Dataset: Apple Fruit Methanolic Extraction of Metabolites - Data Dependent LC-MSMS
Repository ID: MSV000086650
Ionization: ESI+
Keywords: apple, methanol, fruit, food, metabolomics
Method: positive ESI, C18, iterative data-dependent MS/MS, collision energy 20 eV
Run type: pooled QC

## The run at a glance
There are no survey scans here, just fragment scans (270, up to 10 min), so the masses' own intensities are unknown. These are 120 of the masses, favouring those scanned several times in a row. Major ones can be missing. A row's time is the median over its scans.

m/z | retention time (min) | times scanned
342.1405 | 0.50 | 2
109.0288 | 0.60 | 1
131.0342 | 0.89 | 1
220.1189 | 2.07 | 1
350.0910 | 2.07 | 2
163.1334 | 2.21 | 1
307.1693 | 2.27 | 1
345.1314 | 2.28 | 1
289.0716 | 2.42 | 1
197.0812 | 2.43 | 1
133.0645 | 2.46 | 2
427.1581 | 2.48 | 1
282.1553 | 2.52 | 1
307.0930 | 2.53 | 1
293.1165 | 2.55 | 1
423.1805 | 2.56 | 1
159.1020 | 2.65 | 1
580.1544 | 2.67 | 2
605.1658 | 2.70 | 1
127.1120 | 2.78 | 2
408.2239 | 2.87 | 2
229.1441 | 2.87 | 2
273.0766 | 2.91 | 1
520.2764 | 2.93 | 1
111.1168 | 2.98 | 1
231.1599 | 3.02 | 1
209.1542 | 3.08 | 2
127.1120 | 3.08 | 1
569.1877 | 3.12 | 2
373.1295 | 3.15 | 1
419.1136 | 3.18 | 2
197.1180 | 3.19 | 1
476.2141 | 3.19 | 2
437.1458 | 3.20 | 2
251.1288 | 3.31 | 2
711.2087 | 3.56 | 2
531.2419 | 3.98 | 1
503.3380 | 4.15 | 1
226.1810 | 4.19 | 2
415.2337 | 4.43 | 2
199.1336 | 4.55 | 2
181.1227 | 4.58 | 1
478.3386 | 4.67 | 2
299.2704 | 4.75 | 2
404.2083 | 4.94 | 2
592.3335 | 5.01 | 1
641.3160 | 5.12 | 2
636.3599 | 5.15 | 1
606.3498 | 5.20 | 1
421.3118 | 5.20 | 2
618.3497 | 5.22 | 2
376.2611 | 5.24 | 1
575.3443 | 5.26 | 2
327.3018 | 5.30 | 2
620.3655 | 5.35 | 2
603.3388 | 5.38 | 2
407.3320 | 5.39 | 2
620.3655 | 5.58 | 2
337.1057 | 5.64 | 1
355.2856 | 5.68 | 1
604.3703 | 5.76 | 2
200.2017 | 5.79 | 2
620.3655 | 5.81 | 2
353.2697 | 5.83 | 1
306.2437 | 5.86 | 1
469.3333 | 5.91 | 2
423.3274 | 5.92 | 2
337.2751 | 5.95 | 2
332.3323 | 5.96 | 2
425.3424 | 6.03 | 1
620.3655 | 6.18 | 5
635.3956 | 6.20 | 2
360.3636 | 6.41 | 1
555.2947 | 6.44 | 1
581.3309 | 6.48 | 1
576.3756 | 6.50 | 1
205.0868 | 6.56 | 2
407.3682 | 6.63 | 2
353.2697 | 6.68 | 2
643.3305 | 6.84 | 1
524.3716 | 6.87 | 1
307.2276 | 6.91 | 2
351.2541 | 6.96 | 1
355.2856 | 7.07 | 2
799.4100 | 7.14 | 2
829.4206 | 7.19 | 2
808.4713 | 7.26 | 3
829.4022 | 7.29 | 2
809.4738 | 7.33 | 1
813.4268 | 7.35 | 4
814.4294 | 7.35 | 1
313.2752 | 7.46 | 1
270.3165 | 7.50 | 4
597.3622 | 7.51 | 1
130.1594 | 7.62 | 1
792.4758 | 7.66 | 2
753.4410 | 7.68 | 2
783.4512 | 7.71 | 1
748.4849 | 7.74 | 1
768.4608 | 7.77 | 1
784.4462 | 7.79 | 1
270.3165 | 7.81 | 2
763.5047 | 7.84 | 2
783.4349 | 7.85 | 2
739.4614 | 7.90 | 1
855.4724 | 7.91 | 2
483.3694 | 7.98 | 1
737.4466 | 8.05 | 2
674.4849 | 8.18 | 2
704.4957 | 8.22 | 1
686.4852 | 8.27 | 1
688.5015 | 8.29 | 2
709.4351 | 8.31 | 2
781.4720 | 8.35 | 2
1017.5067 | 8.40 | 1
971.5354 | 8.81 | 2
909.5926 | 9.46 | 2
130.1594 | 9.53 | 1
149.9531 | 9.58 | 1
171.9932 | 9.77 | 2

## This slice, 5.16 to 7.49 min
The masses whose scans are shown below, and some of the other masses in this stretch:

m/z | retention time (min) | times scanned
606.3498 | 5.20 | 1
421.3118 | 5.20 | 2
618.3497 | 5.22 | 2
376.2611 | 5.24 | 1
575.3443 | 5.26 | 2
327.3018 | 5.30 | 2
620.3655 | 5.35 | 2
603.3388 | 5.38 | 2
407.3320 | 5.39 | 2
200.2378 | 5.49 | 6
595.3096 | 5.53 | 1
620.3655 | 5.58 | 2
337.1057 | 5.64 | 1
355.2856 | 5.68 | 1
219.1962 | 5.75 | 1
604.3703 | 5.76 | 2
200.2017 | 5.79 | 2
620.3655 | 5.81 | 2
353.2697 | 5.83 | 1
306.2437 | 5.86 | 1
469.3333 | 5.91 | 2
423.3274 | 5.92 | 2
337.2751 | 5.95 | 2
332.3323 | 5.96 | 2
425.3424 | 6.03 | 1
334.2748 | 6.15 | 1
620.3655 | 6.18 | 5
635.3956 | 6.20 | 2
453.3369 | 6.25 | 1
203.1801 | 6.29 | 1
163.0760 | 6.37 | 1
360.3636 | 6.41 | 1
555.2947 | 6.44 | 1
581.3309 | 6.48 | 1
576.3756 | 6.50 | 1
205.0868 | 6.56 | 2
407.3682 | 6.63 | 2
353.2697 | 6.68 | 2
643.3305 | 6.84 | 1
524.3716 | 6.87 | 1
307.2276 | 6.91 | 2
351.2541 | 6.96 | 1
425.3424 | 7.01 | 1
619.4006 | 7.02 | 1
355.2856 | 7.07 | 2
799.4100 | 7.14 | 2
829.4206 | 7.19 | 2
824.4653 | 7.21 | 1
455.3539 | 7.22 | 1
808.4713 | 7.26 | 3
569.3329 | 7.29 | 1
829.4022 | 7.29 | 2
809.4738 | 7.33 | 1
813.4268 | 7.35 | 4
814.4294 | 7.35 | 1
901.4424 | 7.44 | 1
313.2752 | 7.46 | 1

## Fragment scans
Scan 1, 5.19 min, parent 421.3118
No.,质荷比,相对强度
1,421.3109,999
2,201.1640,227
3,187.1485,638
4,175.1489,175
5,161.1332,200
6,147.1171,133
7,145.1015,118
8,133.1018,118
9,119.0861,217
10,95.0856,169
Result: Composition C29H41O2+; not identified further.
Peak assignments:
421.3109 C29H41O2+ precursor
201.1640 C15H21+
187.1485 C14H19+
175.1489 C13H19+
161.1332 C12H17+
147.1171 C11H15+
145.1015 C11H13+
133.1018 C10H13+
119.0861 C9H11+
95.0856 C7H11+

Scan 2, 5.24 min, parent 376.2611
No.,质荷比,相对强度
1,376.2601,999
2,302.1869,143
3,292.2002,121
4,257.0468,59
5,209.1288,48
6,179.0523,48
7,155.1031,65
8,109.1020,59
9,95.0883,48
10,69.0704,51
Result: Ion formula probably C21H34N3O3+. Another ion of the same compound would help confirm this.

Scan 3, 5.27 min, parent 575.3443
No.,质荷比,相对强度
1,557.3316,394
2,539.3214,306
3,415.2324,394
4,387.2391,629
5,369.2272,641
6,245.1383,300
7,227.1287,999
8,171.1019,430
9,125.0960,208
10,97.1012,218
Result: C29H51O11+; most likely C29H50O11 as [M+H]+. No structure assigned. Likely class: Glycerolipids.
Peak assignments:
557.3316 C29H49O10+
539.3214 C29H47O9+
415.2324 C21H35O8+
387.2391 C20H35O7+
369.2272 C20H33O6+
245.1383 C12H21O5+
227.1287 C12H19O4+
171.1019 C9H15O3+
125.0960 C8H13O+
97.1012 C7H13+

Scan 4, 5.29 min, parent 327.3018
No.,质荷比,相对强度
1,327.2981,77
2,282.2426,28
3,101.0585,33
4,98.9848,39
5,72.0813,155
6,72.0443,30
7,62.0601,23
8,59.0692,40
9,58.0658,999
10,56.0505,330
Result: Composition C19H39N2O2+; not identified further.
Peak assignments:
327.2981 C19H39N2O2+ precursor
72.0813 C4H10N+
58.0658 C3H8N+
56.0505 C3H6N+

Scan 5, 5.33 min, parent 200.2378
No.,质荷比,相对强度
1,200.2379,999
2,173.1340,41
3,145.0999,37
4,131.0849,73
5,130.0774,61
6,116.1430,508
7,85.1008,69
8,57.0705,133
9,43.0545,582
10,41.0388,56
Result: Composition C13H30N+; not identified further. Likely class: Organonitrogen compounds.
Peak assignments:
200.2379 C13H30N+ precursor
116.1430 C7H18N+
85.1008 C6H13+
57.0705 C4H9+
43.0545 C3H7+
41.0388 C3H5+

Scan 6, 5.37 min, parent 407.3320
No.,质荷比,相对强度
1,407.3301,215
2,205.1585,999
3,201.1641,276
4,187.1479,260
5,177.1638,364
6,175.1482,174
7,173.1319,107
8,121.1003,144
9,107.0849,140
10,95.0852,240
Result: Composition C29H43O+; not identified further.
Peak assignments:
407.3301 C29H43O+ precursor
205.1585 C14H21O+
201.1641 C15H21+
187.1479 C14H19+
177.1638 C13H21+
175.1482 C13H19+
173.1319 C13H17+
107.0849 C8H11+
95.0852 C7H11+

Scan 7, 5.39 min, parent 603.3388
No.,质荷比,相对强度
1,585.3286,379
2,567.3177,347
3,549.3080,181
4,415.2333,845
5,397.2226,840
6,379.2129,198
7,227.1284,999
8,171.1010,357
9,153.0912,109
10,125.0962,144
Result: Ion formula probably C30H51O12+.
Peak assignments:
585.3286 C30H49O11+
567.3177 C30H47O10+
549.3080 C30H45O9+
415.2333 C21H35O8+
397.2226 C21H33O7+
379.2129 C21H31O6+
227.1284 C12H19O4+
171.1010 C9H15O3+
153.0912 C9H13O2+
125.0962 C8H13O+

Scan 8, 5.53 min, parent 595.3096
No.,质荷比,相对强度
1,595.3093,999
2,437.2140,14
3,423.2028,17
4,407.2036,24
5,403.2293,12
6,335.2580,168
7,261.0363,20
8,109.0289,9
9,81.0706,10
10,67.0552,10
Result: Low-mass fragments fit 109.0289 C6H5O2+, 81.0706 C6H9+, 67.0552 C5H7+.

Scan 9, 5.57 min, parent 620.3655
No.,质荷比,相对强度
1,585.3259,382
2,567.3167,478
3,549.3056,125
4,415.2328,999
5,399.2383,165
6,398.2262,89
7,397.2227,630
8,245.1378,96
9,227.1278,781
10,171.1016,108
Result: Ion formula probably C30H54NO12+.
Peak assignments:
585.3259 C30H49O11+
567.3167 C30H47O10+
549.3056 C30H45O9+
415.2328 C21H35O8+
399.2383 C21H35O7+
397.2227 C21H33O7+
245.1378 C12H21O5+
227.1278 C12H19O4+
171.1016 C9H15O3+

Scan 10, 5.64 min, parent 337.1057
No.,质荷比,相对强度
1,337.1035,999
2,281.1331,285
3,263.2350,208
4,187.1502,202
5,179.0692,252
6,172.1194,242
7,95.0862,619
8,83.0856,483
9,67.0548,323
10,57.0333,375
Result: Low-mass fragments fit 95.0862 C7H11+, 83.0856 C6H11+, 67.0548 C5H7+, 57.0333 C3H5O+.

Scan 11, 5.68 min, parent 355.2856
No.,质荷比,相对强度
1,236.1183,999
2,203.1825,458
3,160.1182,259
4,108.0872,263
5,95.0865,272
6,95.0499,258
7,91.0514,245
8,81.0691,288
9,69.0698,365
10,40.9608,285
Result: Ion formula probably C21H39O4+. Much of the strong signal is not assigned to this ion.

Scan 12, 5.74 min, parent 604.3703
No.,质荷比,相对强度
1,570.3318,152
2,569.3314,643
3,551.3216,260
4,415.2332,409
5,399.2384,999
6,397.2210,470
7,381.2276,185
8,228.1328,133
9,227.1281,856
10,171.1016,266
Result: Ion formula probably C30H54NO11+.
Peak assignments:
569.3314 C30H49O10+
551.3216 C30H47O9+
415.2332 C21H35O8+
399.2384 C21H35O7+
397.2210 C21H33O7+
381.2276 C21H33O6+
227.1281 C12H19O4+
171.1016 C9H15O3+

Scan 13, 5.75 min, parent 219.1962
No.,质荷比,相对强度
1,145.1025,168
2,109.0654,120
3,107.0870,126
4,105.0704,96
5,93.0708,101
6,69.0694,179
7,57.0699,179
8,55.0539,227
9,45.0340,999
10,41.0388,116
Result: C12H27O3+; most likely C12H26O3 as [M+H]+. No structure assigned.
Peak assignments:
93.0708 C7H9+
69.0694 C5H9+
57.0699 C4H9+
55.0539 C4H7+
45.0340 C2H5O+
41.0388 C3H5+
Ranked candidates for C12H26O3 [M+H]+:
8,8-Dimethoxy-2,6-dimethyl-2-octanol, COC(CC(C)CCCC(C)(C)O)OC: 0.07
OCCCCCCCCCCOCCO (in silico): 0.05
other: 0.88

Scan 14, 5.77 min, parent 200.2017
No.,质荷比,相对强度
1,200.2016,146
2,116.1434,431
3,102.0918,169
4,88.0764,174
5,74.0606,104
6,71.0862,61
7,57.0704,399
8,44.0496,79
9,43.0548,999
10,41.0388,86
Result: Ion formula probably C12H26NO+. The call may need more than this one scan.
Peak assignments:
200.2016 C12H26NO+ precursor
116.1434 C7H18N+
102.0918 C5H12NO+
88.0764 C4H10NO+
74.0606 C3H8NO+
71.0862 C5H11+
57.0704 C4H9+
44.0496 C2H6N+
43.0548 C3H7+
41.0388 C3H5+
Ranked candidates for C12H25NO [M+H]+:
Dodecanamide, CCCCCCCCCCCC(N)=O: 0.27
other: 0.73

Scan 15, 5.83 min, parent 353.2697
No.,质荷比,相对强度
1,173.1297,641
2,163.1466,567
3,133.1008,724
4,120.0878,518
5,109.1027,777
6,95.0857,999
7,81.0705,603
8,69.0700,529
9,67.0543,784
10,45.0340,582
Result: Composition C21H37O4+; not identified further.
Peak assignments:
133.1008 C10H13+
95.0857 C7H11+
81.0705 C6H9+
69.0700 C5H9+
67.0543 C5H7+
45.0340 C2H5O+

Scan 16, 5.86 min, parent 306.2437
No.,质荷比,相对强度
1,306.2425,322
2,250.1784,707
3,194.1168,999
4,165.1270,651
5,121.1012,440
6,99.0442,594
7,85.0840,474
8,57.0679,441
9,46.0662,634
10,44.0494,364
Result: Ion formula probably C19H32NO2+.
Peak assignments:
306.2425 C19H32NO2+ precursor
194.1168 C11H16NO2+
165.1270 C11H17O+
121.1012 C9H13+
99.0442 C5H7O2+
46.0662 C2H8N+
44.0494 C2H6N+

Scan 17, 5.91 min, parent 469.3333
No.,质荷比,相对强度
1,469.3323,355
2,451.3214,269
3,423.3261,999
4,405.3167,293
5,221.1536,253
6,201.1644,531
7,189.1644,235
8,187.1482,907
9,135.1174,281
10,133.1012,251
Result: Composition C30H45O4+; not identified further. Likely class: Prenol lipids.
Peak assignments:
469.3323 C30H45O4+ precursor
451.3214 C30H43O3+
423.3261 C29H43O2+
405.3167 C29H41O+
221.1536 C14H21O2+
201.1644 C15H21+
189.1644 C14H21+
187.1482 C14H19+
135.1174 C10H15+
133.1012 C10H13+

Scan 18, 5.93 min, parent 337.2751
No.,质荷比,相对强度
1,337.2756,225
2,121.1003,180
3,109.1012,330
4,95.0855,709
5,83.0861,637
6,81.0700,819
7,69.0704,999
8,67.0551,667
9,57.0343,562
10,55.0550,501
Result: Tentatively the lipid MG 18:2 (C21H38O4, [M+H-H2O]+).
Peak assignments:
337.2756 C21H37O3+ precursor
109.1012 C8H13+
95.0855 C7H11+
83.0861 C6H11+
81.0700 C6H9+
69.0704 C5H9+
67.0551 C5H7+
57.0343 C3H5O+
55.0550 C4H7+

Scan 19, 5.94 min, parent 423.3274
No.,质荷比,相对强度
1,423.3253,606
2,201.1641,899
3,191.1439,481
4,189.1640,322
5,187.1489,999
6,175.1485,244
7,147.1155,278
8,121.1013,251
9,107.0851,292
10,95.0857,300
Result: Composition C29H43O2+; not identified further.
Peak assignments:
423.3253 C29H43O2+ precursor
201.1641 C15H21+
191.1439 C13H19O+
189.1640 C14H21+
187.1489 C14H19+
175.1485 C13H19+
121.1013 C9H13+
107.0851 C8H11+
95.0857 C7H11+

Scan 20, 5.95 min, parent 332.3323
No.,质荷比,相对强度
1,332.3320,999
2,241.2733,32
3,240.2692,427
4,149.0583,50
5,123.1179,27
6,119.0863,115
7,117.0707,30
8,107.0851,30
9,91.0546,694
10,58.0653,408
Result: [M]+ of C23H42N: Benzyl-dimethyl-tetradecylammonium, CCCCCCCCCCCCCC[N+](C)(C)Cc1ccccc1, or an isomer much like it. Likely class: Benzene and substituted derivatives.
Peak assignments:
332.3320 C23H42N+ precursor
240.2692 C16H34N+
119.0863 C9H11+
117.0707 C9H9+
107.0851 C8H11+
91.0546 C7H7+
58.0653 C3H8N+

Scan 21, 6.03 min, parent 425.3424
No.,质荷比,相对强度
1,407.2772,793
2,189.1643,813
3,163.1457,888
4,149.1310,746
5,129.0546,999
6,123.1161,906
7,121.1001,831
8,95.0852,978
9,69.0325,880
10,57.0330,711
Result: Composition C29H45O2+; not identified further.

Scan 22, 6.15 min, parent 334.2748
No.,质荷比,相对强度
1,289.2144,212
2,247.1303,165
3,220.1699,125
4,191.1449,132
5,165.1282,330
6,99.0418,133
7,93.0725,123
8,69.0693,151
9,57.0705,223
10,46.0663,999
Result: Ion formula probably C21H36NO2+.

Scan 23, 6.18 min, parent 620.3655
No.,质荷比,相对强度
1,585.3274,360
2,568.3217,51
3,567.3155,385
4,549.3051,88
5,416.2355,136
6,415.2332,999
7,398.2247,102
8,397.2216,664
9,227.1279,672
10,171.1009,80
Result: Ion formula probably C30H54NO12+.
Peak assignments:
585.3274 C30H49O11+
567.3155 C30H47O10+
549.3051 C30H45O9+
415.2332 C21H35O8+
397.2216 C21H33O7+
227.1279 C12H19O4+
171.1009 C9H15O3+

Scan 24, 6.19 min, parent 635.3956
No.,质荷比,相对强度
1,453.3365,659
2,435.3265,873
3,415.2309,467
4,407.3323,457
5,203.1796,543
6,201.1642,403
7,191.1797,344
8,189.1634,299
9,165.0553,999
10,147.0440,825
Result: Ion formula probably C39H55O7+. Likely class: Prenol lipids.
Peak assignments:
453.3365 C30H45O3+
435.3265 C30H43O2+
407.3323 C29H43O+
203.1796 C15H23+
201.1642 C15H21+
191.1797 C14H23+
189.1634 C14H21+
165.0553 C9H9O3+
147.0440 C9H7O2+
Ranked candidates for C39H54O7 [M+H]+:
3-O-Coumaroylarjunolic acid, CC1(C)CCC2(C(=O)O)CCC3(C)C(=CCC4C5(C)CC(O)C(OC(=O)C=Cc6ccc(O)cc6)C(C)(CO)C5CCC43C)C2C1: 0.15
other: 0.85

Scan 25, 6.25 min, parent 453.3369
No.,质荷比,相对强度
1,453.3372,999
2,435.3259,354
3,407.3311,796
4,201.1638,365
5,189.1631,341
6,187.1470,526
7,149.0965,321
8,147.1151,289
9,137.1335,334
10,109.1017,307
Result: Composition C30H45O3+; not identified further. Likely class: Prenol lipids.
Peak assignments:
453.3372 C30H45O3+ precursor
435.3259 C30H43O2+
407.3311 C29H43O+
201.1638 C15H21+
189.1631 C14H21+
149.0965 C10H13O+
137.1335 C10H17+
109.1017 C8H13+

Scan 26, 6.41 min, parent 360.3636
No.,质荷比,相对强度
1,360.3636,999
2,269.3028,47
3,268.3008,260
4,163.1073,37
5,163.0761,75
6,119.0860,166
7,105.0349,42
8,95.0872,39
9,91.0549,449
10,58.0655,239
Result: Likely Cetalkonium, CCCCCCCCCCCCCCCC[N+](C)(C)Cc1ccccc1 or a close isomer (C25H46N, [M]+). Likely class: Benzene and substituted derivatives.
Peak assignments:
360.3636 C25H46N+ precursor
268.3008 C18H38N+
119.0860 C9H11+
91.0549 C7H7+
58.0655 C3H8N+

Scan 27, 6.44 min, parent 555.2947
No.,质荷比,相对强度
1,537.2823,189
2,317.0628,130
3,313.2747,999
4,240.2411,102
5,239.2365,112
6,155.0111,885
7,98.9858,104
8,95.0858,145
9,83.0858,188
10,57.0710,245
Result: Probably LPI 16:0, C25H49O12P, as [M+H-H2O]+.
Peak assignments:
537.2823 C25H46O10P+
317.0628 C9H18O10P+
313.2747 C19H37O3+
239.2365 C16H31O+
155.0111 C3H8O5P+
95.0858 C7H11+
83.0858 C6H11+
57.0710 C4H9+

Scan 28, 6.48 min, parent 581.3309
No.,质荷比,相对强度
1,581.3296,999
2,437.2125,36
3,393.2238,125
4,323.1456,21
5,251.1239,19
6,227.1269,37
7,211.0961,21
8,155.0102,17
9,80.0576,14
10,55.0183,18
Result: Ion formula probably C29H50NaO10+.
Peak assignments:
581.3296 C29H50NaO10+ precursor
393.2238 C20H34NaO6+
323.1456 C15H24NaO6+
211.0961 C11H15O4+
55.0183 C3H3O+

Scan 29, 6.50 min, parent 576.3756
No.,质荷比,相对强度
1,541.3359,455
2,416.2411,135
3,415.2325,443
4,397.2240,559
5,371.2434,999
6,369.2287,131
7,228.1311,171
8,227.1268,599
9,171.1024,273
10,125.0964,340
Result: Ion formula probably C29H54NO10+.
Peak assignments:
541.3359 C29H49O9+
416.2411 C21H36O8+•
415.2325 C21H35O8+
371.2434 C20H35O6+
369.2287 C20H33O6+
171.1024 C9H15O3+
125.0964 C8H13O+

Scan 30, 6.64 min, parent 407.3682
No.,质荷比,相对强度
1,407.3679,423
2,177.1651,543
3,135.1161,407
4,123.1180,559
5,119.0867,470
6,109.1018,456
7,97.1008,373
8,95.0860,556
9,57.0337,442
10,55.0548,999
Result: Composition C30H47+; not identified further. A better scan would help confirm this.
Peak assignments:
407.3679 C30H47+ precursor
177.1651 C13H21+
123.1180 C9H15+
119.0867 C9H11+
109.1018 C8H13+
97.1008 C7H13+
95.0860 C7H11+
55.0548 C4H7+

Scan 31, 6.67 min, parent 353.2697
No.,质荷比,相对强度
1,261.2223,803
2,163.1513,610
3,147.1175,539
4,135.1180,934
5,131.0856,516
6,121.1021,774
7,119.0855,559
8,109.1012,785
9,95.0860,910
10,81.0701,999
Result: Probably MG 18:3, C21H36O4, as [M+H]+.
Peak assignments:
261.2223 C18H29O+
147.1175 C11H15+
135.1180 C10H15+
131.0856 C10H11+
121.1021 C9H13+
119.0855 C9H11+
109.1012 C8H13+
95.0860 C7H11+
81.0701 C6H9+

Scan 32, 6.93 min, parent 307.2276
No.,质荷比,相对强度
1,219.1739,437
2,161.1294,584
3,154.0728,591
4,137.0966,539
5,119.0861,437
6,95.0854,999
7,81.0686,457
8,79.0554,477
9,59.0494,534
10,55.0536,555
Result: Composition C19H31O3+; not identified further.

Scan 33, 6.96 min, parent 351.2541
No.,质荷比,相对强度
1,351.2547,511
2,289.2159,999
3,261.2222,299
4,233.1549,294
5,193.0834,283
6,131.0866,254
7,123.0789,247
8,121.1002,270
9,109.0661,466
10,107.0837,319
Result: Composition C21H35O4+; not identified further.

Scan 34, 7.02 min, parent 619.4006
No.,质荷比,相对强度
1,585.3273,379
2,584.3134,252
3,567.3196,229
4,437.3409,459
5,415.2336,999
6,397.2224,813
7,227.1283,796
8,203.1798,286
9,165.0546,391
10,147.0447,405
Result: Ion formula probably C39H55O6+.
Peak assignments:
437.3409 C30H45O2+
227.1283 C12H19O4+
203.1798 C15H23+
165.0546 C9H9O3+
147.0447 C9H7O2+
Ranked candidates for C39H54O6 [M+H]+:
3-O-cis-Coumaroylmaslinic acid, CC1(C)CCC2(C(=O)O)CCC3(C)C(=CCC4C5(C)CC(O)C(OC(=O)C=Cc6ccc(O)cc6)C(C)(C)C5CCC43C)C2C1: 0.19
3-O-E-p-coumaroyl alphitolic acid, C=C(C)C1CCC2(C(=O)O)CCC3(C)C(CCC4C5(C)CC(O)C(OC(=O)C=Cc6ccc(O)cc6)C(C)(C)C5CCC43C)C12: 0.08
2-O-E-p-coumaroyl alphitolic acid, C=C(C)C1CCC2(C(=O)O)CCC3(C)C(CCC4C5(C)CC(OC(=O)C=Cc6ccc(O)cc6)C(O)C(C)(C)C5CCC43C)C12: 0.05
CC1CCC2(C(=O)O)CCC3(C)C(=CCC4C5(C)CC(O)C(OC(=O)C=Cc6ccc(O)cc6)C(C)(C)C5CCC43C)C2C1C: 0.05
other: 0.63

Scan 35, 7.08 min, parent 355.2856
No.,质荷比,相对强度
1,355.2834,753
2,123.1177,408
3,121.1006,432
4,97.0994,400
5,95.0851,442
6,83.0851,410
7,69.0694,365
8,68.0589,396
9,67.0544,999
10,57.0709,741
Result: C21H39O4+; most likely C21H38O4 as [M+H]+. No structure assigned.
Peak assignments:
355.2834 C21H39O4+ precursor
123.1177 C9H15+
121.1006 C9H13+
95.0851 C7H11+
83.0851 C6H11+
69.0694 C5H9+
67.0544 C5H7+
57.0709 C4H9+

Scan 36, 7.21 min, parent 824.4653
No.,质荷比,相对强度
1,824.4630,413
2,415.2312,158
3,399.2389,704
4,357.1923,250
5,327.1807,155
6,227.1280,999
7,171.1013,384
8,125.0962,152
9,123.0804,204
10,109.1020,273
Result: Low-mass fragments fit 109.1020 C8H13+.

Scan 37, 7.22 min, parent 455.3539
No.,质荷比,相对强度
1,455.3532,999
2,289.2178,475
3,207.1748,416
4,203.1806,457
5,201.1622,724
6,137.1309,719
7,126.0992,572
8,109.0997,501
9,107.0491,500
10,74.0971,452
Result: Composition C30H47O3+; not identified further.

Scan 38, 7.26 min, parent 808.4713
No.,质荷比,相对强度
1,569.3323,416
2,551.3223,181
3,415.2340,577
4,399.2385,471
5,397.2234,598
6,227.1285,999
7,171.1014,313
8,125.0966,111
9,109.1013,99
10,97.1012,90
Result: Ion formula probably C39H70NO16+.
Peak assignments:
569.3323 C30H49O10+
415.2340 C21H35O8+
399.2385 C21H35O7+
397.2234 C21H33O7+
227.1285 C12H19O4+
171.1014 C9H15O3+
125.0966 C8H13O+
109.1013 C8H13+
97.1012 C7H13+

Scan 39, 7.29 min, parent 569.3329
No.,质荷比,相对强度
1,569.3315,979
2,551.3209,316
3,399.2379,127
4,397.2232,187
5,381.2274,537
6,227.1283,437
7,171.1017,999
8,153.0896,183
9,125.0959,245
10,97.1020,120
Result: Mass differences fit H2O to 551.3209. Formula candidates: C28H50NaO10+, score 0.65. The first would be C28H50O10 as [M+Na]+. If C28H50NaO10+: peaks explained: 551.3209 C28H48NaO9+, 397.2232 C21H33O7+, 227.1283 C12H19O4+, 171.1017 C9H15O3+, 153.0896 C7H14NaO2+, 125.0959 C8H13O+, 97.1020 C7H13+.

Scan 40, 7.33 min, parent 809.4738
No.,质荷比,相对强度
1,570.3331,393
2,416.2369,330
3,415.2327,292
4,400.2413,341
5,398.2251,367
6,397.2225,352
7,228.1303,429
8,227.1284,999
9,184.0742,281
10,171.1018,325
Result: Not annotated.

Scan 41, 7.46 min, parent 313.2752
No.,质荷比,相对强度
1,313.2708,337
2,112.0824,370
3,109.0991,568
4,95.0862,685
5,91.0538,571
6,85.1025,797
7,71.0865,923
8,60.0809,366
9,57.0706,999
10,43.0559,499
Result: Composition C19H37O3+; not identified further. A better scan would help confirm this.

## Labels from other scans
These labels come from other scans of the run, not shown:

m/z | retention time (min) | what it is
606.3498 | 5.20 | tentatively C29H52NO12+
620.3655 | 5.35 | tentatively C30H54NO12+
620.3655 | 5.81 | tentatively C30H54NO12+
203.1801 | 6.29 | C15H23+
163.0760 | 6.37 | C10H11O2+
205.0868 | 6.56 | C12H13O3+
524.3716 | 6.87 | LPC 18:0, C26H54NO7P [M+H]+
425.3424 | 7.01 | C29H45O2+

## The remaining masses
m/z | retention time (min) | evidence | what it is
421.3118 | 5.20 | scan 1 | C29H41O2+
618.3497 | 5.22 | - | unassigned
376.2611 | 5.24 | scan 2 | tentatively C21H34N3O3+
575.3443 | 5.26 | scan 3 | probably C29H50O11 [M+H]+
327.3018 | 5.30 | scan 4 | C19H39N2O2+
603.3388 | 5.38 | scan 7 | tentatively C30H51O12+
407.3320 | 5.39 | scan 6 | C29H43O+
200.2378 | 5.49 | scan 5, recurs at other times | C13H30N+ (perhaps background, or a peak's tail)
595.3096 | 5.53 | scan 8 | unassigned
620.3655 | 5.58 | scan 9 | tentatively C30H54NO12+
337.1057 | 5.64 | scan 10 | unassigned
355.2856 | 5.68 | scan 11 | tentatively C21H39O4+ (the spectrum may be mixed)
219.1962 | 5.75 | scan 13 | probably C12H26O3 [M+H]+
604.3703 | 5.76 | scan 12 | tentatively C30H54NO11+
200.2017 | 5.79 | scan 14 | tentatively C12H26NO+
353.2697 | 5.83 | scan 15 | C21H37O4+
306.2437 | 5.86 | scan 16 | tentatively C19H32NO2+
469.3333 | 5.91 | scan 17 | C30H45O4+
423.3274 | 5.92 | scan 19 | C29H43O2+
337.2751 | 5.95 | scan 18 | tentatively MG 18:2, C21H38O4 [M+H-H2O]+
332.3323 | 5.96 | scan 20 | Benzyl-dimethyl-tetradecylammonium or an isomer, C23H42N [M]+, usually a lab contaminant
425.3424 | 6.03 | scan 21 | probably C29H45O2+
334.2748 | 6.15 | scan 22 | tentatively C21H36NO2+
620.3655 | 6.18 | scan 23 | tentatively C30H54NO12+
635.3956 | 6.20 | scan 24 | tentatively C39H55O7+
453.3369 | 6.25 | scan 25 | C30H45O3+
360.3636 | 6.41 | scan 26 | likely Cetalkonium or an isomer, C25H46N [M]+, usually a lab contaminant
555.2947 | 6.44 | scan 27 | likely LPI 16:0, C25H49O12P [M+H-H2O]+
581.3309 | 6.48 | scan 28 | tentatively C29H50NaO10+
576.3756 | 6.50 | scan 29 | tentatively C29H54NO10+
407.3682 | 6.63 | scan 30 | probably C30H47+
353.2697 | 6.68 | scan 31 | likely MG 18:3, C21H36O4 [M+H]+
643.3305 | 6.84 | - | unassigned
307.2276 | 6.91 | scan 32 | probably C19H31O3+
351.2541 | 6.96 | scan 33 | probably C21H35O4+
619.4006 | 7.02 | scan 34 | tentatively C39H55O6+
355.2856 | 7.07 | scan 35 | probably C21H38O4 [M+H]+
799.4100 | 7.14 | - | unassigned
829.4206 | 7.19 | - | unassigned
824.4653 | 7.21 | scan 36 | unassigned
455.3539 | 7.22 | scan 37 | probably C30H47O3+
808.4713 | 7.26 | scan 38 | tentatively C39H70NO16+
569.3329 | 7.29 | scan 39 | unassigned
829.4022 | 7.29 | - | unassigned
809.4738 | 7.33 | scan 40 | unassigned
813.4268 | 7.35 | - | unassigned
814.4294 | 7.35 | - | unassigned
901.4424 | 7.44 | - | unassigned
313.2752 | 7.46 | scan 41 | probably C19H37O3+